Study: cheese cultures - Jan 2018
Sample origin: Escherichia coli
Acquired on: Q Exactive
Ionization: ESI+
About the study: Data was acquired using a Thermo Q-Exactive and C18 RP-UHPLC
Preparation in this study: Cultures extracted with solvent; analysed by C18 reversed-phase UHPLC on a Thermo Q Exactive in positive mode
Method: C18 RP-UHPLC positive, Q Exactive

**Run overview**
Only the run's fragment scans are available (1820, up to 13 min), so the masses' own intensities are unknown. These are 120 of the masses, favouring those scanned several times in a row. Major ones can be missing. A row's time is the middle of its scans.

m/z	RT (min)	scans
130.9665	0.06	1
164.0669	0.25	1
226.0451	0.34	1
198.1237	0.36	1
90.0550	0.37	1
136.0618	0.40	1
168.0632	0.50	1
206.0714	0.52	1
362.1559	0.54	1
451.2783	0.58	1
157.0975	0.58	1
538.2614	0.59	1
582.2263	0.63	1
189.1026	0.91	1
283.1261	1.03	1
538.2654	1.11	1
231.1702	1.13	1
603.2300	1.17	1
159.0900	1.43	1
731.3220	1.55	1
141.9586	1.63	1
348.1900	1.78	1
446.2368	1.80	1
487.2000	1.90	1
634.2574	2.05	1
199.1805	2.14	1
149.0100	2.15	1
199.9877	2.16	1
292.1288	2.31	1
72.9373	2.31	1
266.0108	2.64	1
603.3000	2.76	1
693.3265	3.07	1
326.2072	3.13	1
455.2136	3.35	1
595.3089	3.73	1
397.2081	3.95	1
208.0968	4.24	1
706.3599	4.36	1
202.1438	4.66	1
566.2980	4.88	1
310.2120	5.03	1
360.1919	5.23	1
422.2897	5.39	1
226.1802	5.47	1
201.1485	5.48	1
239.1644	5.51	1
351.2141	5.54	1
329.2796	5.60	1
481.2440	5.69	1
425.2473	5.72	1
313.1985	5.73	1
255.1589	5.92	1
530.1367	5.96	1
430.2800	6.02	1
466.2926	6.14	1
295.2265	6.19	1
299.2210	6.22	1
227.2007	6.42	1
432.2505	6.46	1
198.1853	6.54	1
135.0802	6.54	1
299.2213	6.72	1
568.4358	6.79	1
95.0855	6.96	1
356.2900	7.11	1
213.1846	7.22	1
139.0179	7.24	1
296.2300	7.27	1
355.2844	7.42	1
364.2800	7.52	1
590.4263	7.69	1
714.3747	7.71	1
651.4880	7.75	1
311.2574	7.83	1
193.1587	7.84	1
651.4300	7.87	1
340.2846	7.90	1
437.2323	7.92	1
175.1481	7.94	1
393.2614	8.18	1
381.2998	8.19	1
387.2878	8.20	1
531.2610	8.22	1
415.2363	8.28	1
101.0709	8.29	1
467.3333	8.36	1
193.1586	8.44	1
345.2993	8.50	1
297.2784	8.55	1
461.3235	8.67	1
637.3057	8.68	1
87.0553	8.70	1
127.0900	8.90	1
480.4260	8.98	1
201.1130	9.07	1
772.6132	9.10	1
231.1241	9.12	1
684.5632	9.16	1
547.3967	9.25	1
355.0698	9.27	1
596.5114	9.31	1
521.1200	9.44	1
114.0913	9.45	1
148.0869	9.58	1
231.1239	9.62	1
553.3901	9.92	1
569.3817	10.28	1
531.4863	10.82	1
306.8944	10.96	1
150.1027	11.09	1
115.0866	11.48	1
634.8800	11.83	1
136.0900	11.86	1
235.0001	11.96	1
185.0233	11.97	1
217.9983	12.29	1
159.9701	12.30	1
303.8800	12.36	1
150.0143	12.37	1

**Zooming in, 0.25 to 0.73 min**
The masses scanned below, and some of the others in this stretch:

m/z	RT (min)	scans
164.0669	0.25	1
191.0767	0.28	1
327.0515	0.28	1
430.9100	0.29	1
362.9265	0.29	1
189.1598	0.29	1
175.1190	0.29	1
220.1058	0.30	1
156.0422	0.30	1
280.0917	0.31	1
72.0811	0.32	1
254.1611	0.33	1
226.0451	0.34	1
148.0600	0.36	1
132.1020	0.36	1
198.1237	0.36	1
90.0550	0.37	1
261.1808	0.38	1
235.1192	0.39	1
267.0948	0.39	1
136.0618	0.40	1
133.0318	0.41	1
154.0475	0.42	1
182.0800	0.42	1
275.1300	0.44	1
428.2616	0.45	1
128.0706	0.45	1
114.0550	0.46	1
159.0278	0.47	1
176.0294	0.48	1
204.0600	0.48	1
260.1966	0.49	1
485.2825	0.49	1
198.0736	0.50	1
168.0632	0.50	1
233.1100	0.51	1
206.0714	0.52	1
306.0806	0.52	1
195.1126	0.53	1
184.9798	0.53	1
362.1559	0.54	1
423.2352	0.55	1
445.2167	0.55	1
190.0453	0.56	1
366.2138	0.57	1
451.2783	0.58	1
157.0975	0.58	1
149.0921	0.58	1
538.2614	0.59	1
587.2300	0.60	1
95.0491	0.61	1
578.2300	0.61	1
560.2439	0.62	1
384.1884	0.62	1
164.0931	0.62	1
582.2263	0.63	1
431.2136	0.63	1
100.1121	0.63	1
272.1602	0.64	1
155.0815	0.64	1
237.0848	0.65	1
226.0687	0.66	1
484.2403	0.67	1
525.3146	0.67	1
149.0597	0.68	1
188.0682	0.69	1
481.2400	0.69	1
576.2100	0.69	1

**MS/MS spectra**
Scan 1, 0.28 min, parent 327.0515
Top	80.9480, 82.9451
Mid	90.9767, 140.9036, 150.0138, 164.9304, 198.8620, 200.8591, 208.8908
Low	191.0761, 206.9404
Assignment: Likely inorganic or metal-containing ion.

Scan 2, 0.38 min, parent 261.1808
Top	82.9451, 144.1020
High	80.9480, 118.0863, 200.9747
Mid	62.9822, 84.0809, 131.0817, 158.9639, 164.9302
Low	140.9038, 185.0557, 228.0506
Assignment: By mass alone: 144.1020 C7H14NO2+, 131.0817 C5H11N2O2+, 118.0863 C5H12NO2+, 84.0809 C5H10N+.

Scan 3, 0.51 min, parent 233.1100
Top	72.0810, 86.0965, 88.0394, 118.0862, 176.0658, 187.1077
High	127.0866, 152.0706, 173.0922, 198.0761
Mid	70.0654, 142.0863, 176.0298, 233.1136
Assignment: By mass alone: 118.0862 C5H12NO2+, 72.0810 C4H10N+, 70.0654 C4H8N+.

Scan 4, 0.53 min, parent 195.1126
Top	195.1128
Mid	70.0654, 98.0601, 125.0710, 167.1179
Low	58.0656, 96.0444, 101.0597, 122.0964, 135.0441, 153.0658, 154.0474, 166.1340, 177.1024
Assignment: Ion formula C10H15N2O2+; adduct and structure open.
Chance of each structure for C10H14N2O2 [M+H]+: O=C1C2CCCN2C(=O)C2CCCN12, p=0.46 | C=CCC1NC(=O)C2CCCN2C1=O, p=0.09 | 3,6-bis(prop-2-enyl)piperazine-2,5-dione, C=CCC1NC(=O)C(CC=C)NC1=O, p=0.03 | other, p=0.42
Fragment ions: 58.0656 = C3H8N+ | 70.0654 = C4H8N+ | 96.0444 = C5H6NO+ (loss of C5H9NO) | 98.0601 = C5H8NO+ (loss of C5H7NO) | 101.0597 = C5H9O2+ (loss of C5H6N2) | 122.0964 = C8H12N+ (loss of C2H3NO2) | 125.0710 = C6H9N2O+ (loss of C4H6O) | 135.0441 = C8H7O2+ (loss of C2H8N2) | 153.0658 = C7H9N2O2+ (loss of C3H6) | 167.1179 = C9H15N2O+ (loss of CO) | 177.1024 = C10H13N2O+ (loss of H2O) | 195.1128 = C10H15N2O2+ (precursor)

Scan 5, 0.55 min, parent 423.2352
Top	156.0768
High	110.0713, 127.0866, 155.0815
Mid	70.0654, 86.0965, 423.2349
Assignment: Likely formula C19H30N6O5 ([M+H]+, ion C19H31N6O5+). Likely class: Polypeptides.
Chance of each structure for C19H30N6O5 [M+H]+: CC(C)CC(NC(=O)C1CCCN1C(=O)CN)C(=O)NC(Cc1cnc[nH]1)C(=O)O (in silico), p=0.19 | CCC(C)C(NC(=O)C1CCCN1C(=O)CN)C(=O)NC(Cc1cnc[nH]1)C(=O)O (in silico), p=0.03 | other, p=0.78
Fragment ions: 70.0654 = C4H8N+ | 86.0965 = C5H12N+ | 110.0713 = C5H8N3+ | 127.0866 = C6H11N2O+ | 155.0815 = C7H11N2O2+ | 156.0768 = C6H10N3O2+ | 423.2349 = C19H31N6O5+ (precursor)

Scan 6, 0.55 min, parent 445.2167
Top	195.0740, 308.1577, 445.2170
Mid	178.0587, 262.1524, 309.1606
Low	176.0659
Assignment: Comes out with scan 5, and together they fit one molecule, C19H30N6O5, as [M+H]+ there and [M+Na]+ here. So this ion is probably C19H30N6NaO5+.
Fragment ions: 176.0659 = C5H10N3O4+ | 178.0587 = C6H9N3NaO2+ | 195.0740 = C7H12N2NaO3+ | 262.1524 = C12H21N3NaO2+ | 308.1577 = C13H23N3NaO4+ | 445.2170 = C19H30N6NaO5+ (precursor)

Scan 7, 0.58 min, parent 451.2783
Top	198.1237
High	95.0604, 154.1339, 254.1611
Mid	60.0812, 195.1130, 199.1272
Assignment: By mass alone: 154.1339 C8H16N3+, 95.0604 C5H7N2+, 60.0812 C3H10N+.

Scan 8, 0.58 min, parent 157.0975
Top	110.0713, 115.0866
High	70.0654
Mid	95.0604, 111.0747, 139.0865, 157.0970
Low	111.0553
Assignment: Ion formula C7H13N2O2+; adduct and structure open. Possibly formed in the source.
Fragment ions: 70.0654 = C4H8N+ (loss of C3H5NO2) | 95.0604 = C5H7N2+ (loss of C2H6O2) | 111.0553 = C5H7N2O+ (loss of C2H6O) | 115.0866 = C5H11N2O+ (loss of C2H2O) | 139.0865 = C7H11N2O+ (loss of H2O) | 157.0970 = C7H13N2O2+ (precursor)

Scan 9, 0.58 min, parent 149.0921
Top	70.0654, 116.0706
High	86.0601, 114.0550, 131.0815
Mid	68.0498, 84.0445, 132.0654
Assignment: [M+H]+ of C5H12N2O3; best candidate, uncertain: NC(CCCNO)C(=O)O.
Chance of each structure for C5H12N2O3 [M+H]+: NC(CCCNO)C(=O)O, p=0.64 | other, p=0.36
Fragment ions: 68.0498 = C4H6N+ | 70.0654 = C4H8N+ (loss of CH5NO3) | 84.0445 = C4H6NO+ | 86.0601 = C4H8NO+ (loss of CH5NO2) | 114.0550 = C5H8NO2+ (loss of H2O + NH3) | 131.0815 = C5H11N2O2+ (loss of H2O) | 132.0654 = C5H10NO3+ (loss of NH3)

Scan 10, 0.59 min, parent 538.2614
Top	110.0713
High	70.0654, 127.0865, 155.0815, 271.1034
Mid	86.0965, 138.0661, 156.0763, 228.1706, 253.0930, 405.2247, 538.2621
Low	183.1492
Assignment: Likely formula C23H35N7O8 ([M+H]+, ion C23H36N7O8+).
Chance of each structure for C23H35N7O8 [M+H]+: CC(C)CC(NC(=O)C1CCCN1C(=O)CN)C(=O)NC(Cc1cnc[nH]1)C(=O)NC(CC(=O)O)C(=O)O (in silico), p=0.17 | other, p=0.83
Fragment ions: 70.0654 = C4H8N+ | 86.0965 = C5H12N+ | 110.0713 = C5H8N3+ | 127.0865 = C6H11N2O+ | 138.0661 = C6H8N3O+ | 155.0815 = C7H11N2O2+ | 156.0763 = C6H10N3O2+ | 183.1492 = C10H19N2O+ | 228.1706 = C11H22N3O2+ | 253.0930 = C10H13N4O4+ | 271.1034 = C10H15N4O5+ | 538.2621 = C23H36N7O8+ (precursor)

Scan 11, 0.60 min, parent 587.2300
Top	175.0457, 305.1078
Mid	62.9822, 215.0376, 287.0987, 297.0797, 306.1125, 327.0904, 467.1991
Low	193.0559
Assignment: No annotation.

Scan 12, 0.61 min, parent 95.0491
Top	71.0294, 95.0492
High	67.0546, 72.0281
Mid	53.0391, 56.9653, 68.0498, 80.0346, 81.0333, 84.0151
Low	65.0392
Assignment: Tentative composition C6H7O+. Possibly formed in the source.

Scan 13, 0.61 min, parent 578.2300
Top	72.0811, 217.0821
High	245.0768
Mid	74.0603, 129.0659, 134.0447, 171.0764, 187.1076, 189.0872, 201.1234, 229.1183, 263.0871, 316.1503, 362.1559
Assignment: Likely formula C22H35N5O13 ([M+H]+, ion C22H36N5O13+).
Chance of each structure for C22H35N5O13 [M+H]+: CC(C)C(NC(=O)C(CC(=O)O)NC(=O)C(N)C(C)O)C(=O)NC(CCC(=O)O)C(=O)NC(CC(=O)O)C(=O)O (in silico), p=0.13 | CC(C)C(NC(=O)C(CCC(=O)O)NC(=O)C(N)CO)C(=O)NC(CCC(=O)O)C(=O)NC(CC(=O)O)C(=O)O (in silico), p=0.03 | other, p=0.84
Fragment ions: 72.0811 = C4H10N+ | 74.0603 = C3H8NO+ | 129.0659 = C5H9N2O2+ | 134.0447 = C4H8NO4+ | 171.0764 = C7H11N2O3+ | 187.1076 = C8H15N2O3+ | 189.0872 = C7H13N2O4+ | 201.1234 = C9H17N2O3+ | 217.0821 = C8H13N2O5+ | 229.1183 = C10H17N2O4+ | 245.0768 = C9H13N2O6+ | 263.0871 = C9H15N2O7+ | 316.1503 = C13H22N3O6+ | 362.1559 = C14H24N3O8+

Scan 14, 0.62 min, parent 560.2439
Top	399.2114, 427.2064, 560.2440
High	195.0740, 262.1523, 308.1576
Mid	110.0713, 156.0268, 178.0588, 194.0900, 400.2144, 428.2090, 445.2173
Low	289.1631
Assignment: Elutes with scan 10, and the two masses fit one molecule, C23H35N7O8, as [M+H]+ there and [M+Na]+ here. That would make the ion C23H35N7NaO8+.
Chance of each structure for C23H35N7O8 [M+Na]+: CC(C)CC(NC(=O)C1CCCN1C(=O)CN)C(=O)NC(Cc1cnc[nH]1)C(=O)NC(CC(=O)O)C(=O)O (in silico), p=0.07 | CCC(C)C(NC(=O)C1CCCN1C(=O)CN)C(=O)NC(Cc1cnc[nH]1)C(=O)NC(CC(=O)O)C(=O)O (in silico), p=0.03 | other, p=0.90
Fragment ions: 110.0713 = C5H8N3+ | 178.0588 = C6H9N3NaO2+ | 194.0900 = C7H13N3NaO2+ | 195.0740 = C7H12N2NaO3+ | 262.1523 = C12H21N3NaO2+ | 445.2173 = C19H30N6NaO5+ | 560.2440 = C23H35N7NaO8+ (precursor)

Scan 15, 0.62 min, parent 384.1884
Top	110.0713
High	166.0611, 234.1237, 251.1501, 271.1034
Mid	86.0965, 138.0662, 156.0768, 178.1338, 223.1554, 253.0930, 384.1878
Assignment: [M+H]+ of C16H25N5O6; a weak lead is CCC(C)C(N)C(=O)NC(Cc1cnc[nH]1)C(=O)NC(CC(=O)O)C(=O)O or something close to it.
Chance of each structure for C16H25N5O6 [M+H]+: CCC(C)C(N)C(=O)NC(Cc1cnc[nH]1)C(=O)NC(CC(=O)O)C(=O)O, p=0.11 | CC(C)CC(N)C(=O)NC(Cc1cnc[nH]1)C(=O)NC(CC(=O)O)C(=O)O, p=0.03 | other, p=0.86
Fragment ions: 86.0965 = C5H12N+ | 110.0713 = C5H8N3+ | 138.0662 = C6H8N3O+ | 156.0768 = C6H10N3O2+ | 166.0611 = C7H8N3O2+ | 178.1338 = C10H16N3+ | 223.1554 = C11H19N4O+ | 234.1237 = C12H16N3O2+ | 251.1501 = C12H19N4O2+ | 253.0930 = C10H13N4O4+ | 271.1034 = C10H15N4O5+ | 384.1878 = C16H26N5O6+ (precursor)

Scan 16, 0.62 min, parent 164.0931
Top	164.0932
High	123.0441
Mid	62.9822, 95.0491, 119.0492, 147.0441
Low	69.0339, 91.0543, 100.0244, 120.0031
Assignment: Tentative composition C7H10N5+.

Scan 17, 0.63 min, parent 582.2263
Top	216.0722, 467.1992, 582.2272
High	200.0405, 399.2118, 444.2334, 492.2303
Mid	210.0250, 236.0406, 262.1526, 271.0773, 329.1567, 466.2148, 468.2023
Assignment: Comes out with scan 10, and the two masses fit one molecule, C23H35N7O8, as [M+H]+ there and [M+2Na-H]+ here. Without that clue: Unassigned.

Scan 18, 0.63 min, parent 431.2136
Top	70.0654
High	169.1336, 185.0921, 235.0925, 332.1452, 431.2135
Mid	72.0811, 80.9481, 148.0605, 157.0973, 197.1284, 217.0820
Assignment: Likely formula C18H30N4O8 ([M+H]+, ion C18H31N4O8+).
Chance of each structure for C18H30N4O8 [M+H]+: CC(C)C(N)C(=O)N1CCCC1C(=O)NC(CO)C(=O)NC(CCC(=O)O)C(=O)O (in silico), p=0.20 | other, p=0.80
Fragment ions: 70.0654 = C4H8N+ | 72.0811 = C4H10N+ | 148.0605 = C5H10NO4+ | 157.0973 = C7H13N2O2+ | 169.1336 = C9H17N2O+ | 185.0921 = C8H13N2O3+ | 197.1284 = C10H17N2O2+ | 217.0820 = C8H13N2O5+ | 235.0925 = C8H15N2O6+ | 332.1452 = C13H22N3O7+ (loss of C5H9NO) | 431.2135 = C18H31N4O8+ (precursor)

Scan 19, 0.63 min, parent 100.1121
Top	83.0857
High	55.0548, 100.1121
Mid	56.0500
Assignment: Ion formula C6H14N+; adduct and structure open.
Fragment ions: 55.0548 = C4H7+ (loss of C2H7N) | 56.0500 = C3H6N+ (loss of C3H8) | 83.0857 = C6H11+ (loss of NH3) | 100.1121 = C6H14N+ (precursor)

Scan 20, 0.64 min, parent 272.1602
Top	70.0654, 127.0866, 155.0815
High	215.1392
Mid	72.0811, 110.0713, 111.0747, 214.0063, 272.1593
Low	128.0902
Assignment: [M+H]+ of C12H21N3O4; a weak lead is Gly-Pro-Val, CC(C)C(NC(=O)C1CCCN1C(=O)CN)C(=O)O or something close to it.
Fragment ions: 70.0654 = C4H8N+ | 72.0811 = C4H10N+ | 110.0713 = C5H8N3+ | 127.0866 = C6H11N2O+ | 155.0815 = C7H11N2O2+ | 215.1392 = C10H19N2O3+ (loss of C2H3NO) | 272.1593 = C12H22N3O4+ (precursor)

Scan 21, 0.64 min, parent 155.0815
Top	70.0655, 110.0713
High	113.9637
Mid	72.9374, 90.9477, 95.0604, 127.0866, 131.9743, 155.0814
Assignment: Ion formula C7H11N2O2+; adduct and structure open.

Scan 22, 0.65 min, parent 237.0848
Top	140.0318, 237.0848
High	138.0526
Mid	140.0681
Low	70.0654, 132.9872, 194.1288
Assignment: Likely formula C9H14N2O4 ([M+Na]+, ion C9H14N2NaO4+). Likely class: Carboxylic acids and derivatives.
Chance of each structure for C9H14N2O4 [M+Na]+: 1-(2-acetamidoacetyl)pyrrolidine-2-carboxylic acid, CC(=O)NCC(=O)N1CCCC1C(=O)O, p=0.10 | CC(NC=O)C(=O)N1CCCC1C(=O)O (in silico), p=0.04 | other, p=0.86
Fragment ions: 70.0654 = C4H8N+ | 138.0526 = C5H9NNaO2+ (loss of C4H5NO2) | 140.0318 = C4H7NNaO3+ (loss of C5H7NO) | 140.0681 = C5H11NNaO2+ (loss of C4H3NO2) | 237.0848 = C9H14N2NaO4+ (precursor)

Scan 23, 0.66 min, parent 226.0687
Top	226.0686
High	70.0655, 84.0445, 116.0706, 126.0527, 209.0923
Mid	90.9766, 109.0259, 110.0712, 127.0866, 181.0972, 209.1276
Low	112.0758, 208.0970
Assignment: Ion formula C8H13NNaO5+; adduct and structure open. Possibly formed in the source.
Fragment ions: 70.0655 = C4H8N+ | 84.0445 = C4H6NO+ | 109.0259 = C4H6NaO2+ | 112.0758 = C6H10NO+ | 116.0706 = C5H10NO2+ | 126.0527 = C4H9NNaO2+ | 226.0686 = C8H13NNaO5+ (precursor)

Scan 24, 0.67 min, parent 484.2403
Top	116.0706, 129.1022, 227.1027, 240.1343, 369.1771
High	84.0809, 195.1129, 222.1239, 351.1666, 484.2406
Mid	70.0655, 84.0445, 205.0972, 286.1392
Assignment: Likely formula C21H33N5O8 ([M+H]+, ion C21H34N5O8+).
Chance of each structure: NCCCCC(NC(=O)C1CCC(=O)N1)C(=O)NC(CCC(=O)O)C(=O)N1CCCC1C(=O)O as [M+H]+ (in silico), p=0.07 | NCCCCC(NC(=O)C(N)CCC(=O)O)C(=O)NC(CCC(=O)O)C(=O)N1CCCC1C(=O)O as [M+H-H2O]+ (in silico), p=0.05 | other, p=0.88
Fragment ions: 70.0655 = C4H8N+ | 84.0445 = C4H6NO+ | 84.0809 = C5H10N+ | 116.0706 = C5H10NO2+ | 129.1022 = C6H13N2O+ | 195.1129 = C10H15N2O2+ | 205.0972 = C11H13N2O2+ | 222.1239 = C11H16N3O2+ | 227.1027 = C10H15N2O4+ | 240.1343 = C11H18N3O3+ | 286.1392 = C12H20N3O5+ | 351.1666 = C16H23N4O5+ | 369.1771 = C16H25N4O6+ | 484.2406 = C21H34N5O8+ (precursor)

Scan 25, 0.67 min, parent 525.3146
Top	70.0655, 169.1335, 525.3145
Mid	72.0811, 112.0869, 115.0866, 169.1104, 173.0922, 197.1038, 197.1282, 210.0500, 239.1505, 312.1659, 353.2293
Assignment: Likely formula C23H40N8O6 ([M+H]+, ion C23H41N8O6+).
Chance of each structure for C23H40N8O6 [M+H]+: CC(C)C(NC(=O)C1CCCN1)C(=O)NC(CCCNC(=N)N)C(=O)NCC(=O)N1CCCC1C(=O)O (in silico), p=0.15 | other, p=0.85
Fragment ions: 70.0655 = C4H8N+ | 72.0811 = C4H10N+ | 112.0869 = C5H10N3+ | 115.0866 = C5H11N2O+ | 169.1335 = C9H17N2O+ | 173.0922 = C7H13N2O3+ | 197.1038 = C8H13N4O2+ | 197.1282 = C10H17N2O2+ | 239.1505 = C11H19N4O2+ | 312.1659 = C13H22N5O4+ | 353.2293 = C16H29N6O3+ | 525.3145 = C23H41N8O6+ (precursor)

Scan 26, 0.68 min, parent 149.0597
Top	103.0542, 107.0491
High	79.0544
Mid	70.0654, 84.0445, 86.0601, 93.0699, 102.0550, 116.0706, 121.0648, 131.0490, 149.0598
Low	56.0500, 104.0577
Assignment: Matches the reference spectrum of Cinnamic acid. Formula C9H8O2, ion [M+H]+, structure O=C(O)C=Cc1ccccc1.
Fragment ions: 79.0544 = C6H7+ (loss of C3H2O2) | 93.0699 = C7H9+ (loss of C2O2) | 103.0542 = C8H7+ (loss of CH2O2) | 107.0491 = C7H7O+ (loss of C2H2O) | 121.0648 = C8H9O+ (loss of CO) | 131.0490 = C9H7O+ (loss of H2O) | 149.0598 = C9H9O2+ (precursor)

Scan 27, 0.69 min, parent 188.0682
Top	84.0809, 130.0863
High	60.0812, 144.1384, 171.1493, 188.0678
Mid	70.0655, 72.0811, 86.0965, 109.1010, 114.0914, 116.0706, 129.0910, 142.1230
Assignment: Tentative composition C9H11NNaO2+. This ion alone may not settle the call.

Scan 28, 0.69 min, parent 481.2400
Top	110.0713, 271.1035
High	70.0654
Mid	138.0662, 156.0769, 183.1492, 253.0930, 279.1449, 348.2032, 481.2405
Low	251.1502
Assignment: Likely formula C21H32N6O7 ([M+H]+, ion C21H33N6O7+). Likely class: Polypeptides.
Chance of each structure for C21H32N6O7 [M+H]+: CC(C)CC(NC(=O)C1CCCN1)C(=O)NC(Cc1cnc[nH]1)C(=O)NC(CC(=O)O)C(=O)O (in silico), p=0.14 | CCC(C)C(NC(=O)C1CCCN1)C(=O)NC(Cc1cnc[nH]1)C(=O)NC(CC(=O)O)C(=O)O (in silico), p=0.06 | other, p=0.80
Fragment ions: 70.0654 = C4H8N+ | 110.0713 = C5H8N3+ | 138.0662 = C6H8N3O+ | 156.0769 = C6H10N3O2+ | 183.1492 = C10H19N2O+ | 251.1502 = C12H19N4O2+ | 253.0930 = C10H13N4O4+ | 271.1035 = C10H15N4O5+ | 481.2405 = C21H33N6O7+ (precursor)

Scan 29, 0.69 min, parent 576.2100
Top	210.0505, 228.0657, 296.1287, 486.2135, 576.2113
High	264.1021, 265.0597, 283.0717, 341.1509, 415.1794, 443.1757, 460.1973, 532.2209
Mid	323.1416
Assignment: Mass differences fit CO2 to 532.2209.

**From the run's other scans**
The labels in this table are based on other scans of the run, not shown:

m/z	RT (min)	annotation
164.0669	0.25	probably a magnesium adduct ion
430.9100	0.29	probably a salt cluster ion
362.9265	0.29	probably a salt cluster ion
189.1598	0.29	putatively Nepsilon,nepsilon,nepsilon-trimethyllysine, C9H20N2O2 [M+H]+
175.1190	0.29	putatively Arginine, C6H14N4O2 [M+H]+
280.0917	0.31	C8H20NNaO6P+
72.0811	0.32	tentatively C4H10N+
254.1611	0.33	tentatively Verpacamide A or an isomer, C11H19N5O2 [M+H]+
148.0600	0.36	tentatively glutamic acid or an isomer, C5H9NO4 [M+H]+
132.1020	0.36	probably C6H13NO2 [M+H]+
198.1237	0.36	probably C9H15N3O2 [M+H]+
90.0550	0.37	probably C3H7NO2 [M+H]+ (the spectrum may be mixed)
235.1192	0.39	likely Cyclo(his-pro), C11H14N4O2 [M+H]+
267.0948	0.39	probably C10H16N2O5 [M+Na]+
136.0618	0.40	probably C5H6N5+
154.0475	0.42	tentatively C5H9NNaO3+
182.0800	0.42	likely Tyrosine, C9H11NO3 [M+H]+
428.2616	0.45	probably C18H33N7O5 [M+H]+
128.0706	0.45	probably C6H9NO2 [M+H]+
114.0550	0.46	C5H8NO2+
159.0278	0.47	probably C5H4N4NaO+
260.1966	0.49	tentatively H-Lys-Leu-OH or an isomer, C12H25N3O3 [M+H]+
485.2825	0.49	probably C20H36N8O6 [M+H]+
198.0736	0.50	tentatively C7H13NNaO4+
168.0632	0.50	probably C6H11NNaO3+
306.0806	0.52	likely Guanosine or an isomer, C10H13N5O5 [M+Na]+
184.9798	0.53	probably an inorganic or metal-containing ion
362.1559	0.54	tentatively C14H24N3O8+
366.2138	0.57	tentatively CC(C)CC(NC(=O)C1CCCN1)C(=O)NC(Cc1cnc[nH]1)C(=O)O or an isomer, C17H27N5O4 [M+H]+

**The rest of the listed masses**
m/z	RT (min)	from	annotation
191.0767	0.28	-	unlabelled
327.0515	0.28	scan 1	probably an inorganic or metal-containing ion
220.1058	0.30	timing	probably [M+Na]+ of the molecule that gives 198.1237 (C9H15N3O2)
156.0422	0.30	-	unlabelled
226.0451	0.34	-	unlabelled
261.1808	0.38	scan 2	unlabelled
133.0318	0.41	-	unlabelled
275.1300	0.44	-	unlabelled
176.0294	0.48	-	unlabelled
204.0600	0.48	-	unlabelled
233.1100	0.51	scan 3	unlabelled
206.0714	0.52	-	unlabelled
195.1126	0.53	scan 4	C10H15N2O2+
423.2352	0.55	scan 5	probably C19H30N6O5 [M+H]+
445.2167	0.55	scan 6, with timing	probably [M+Na]+ of the molecule that gives 423.2352 (C19H30N6O5)
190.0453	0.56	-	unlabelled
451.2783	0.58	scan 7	unlabelled
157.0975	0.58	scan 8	C7H13N2O2+
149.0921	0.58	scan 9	tentatively NC(CCCNO)C(=O)O, C5H12N2O3 [M+H]+
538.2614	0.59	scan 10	probably C23H35N7O8 [M+H]+
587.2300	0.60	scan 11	unlabelled
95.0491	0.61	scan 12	tentatively C6H7O+
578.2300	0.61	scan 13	probably C22H35N5O13 [M+H]+
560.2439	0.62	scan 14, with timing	probably [M+Na]+ of the molecule that gives 538.2614 (C23H35N7O8)
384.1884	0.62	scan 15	tentatively CCC(C)C(N)C(=O)NC(Cc1cnc[nH]1)C(=O)NC(CC(=O)O)C(=O)O or an isomer, C16H25N5O6 [M+H]+
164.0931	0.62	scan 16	tentatively C7H10N5+
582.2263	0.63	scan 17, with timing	probably [M+2Na-H]+ of the molecule that gives 538.2614 (C23H35N7O8)
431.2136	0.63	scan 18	probably C18H30N4O8 [M+H]+
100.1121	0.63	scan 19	C6H14N+
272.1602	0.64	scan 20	tentatively Gly-Pro-Val or an isomer, C12H21N3O4 [M+H]+
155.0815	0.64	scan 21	probably C7H11N2O2+
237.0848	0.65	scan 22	probably C9H14N2O4 [M+Na]+
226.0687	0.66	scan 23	probably C8H13NNaO5+
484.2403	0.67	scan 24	probably C21H33N5O8 [M+H]+
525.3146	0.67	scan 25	probably C23H40N8O6 [M+H]+
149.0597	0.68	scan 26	putatively Cinnamic acid, C9H8O2 [M+H]+
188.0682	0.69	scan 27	tentatively C9H11NNaO2+
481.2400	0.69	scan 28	probably C21H32N6O7 [M+H]+
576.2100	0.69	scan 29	unlabelled

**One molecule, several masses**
- At 0.36 min, 2 masses probably come from one molecule, C9H15N3O2: 198.1237 [M+H]+ and 220.1058 [M+Na]+.
- At 0.55 min, 2 masses probably come from one molecule, C19H30N6O5: 423.2352 [M+H]+ and 445.2167 [M+Na]+.
- At 0.59 min, 3 masses probably come from one molecule, C23H35N7O8: 538.2614 [M+H]+, 560.2439 [M+Na]+ and 582.2263 [M+2Na-H]+.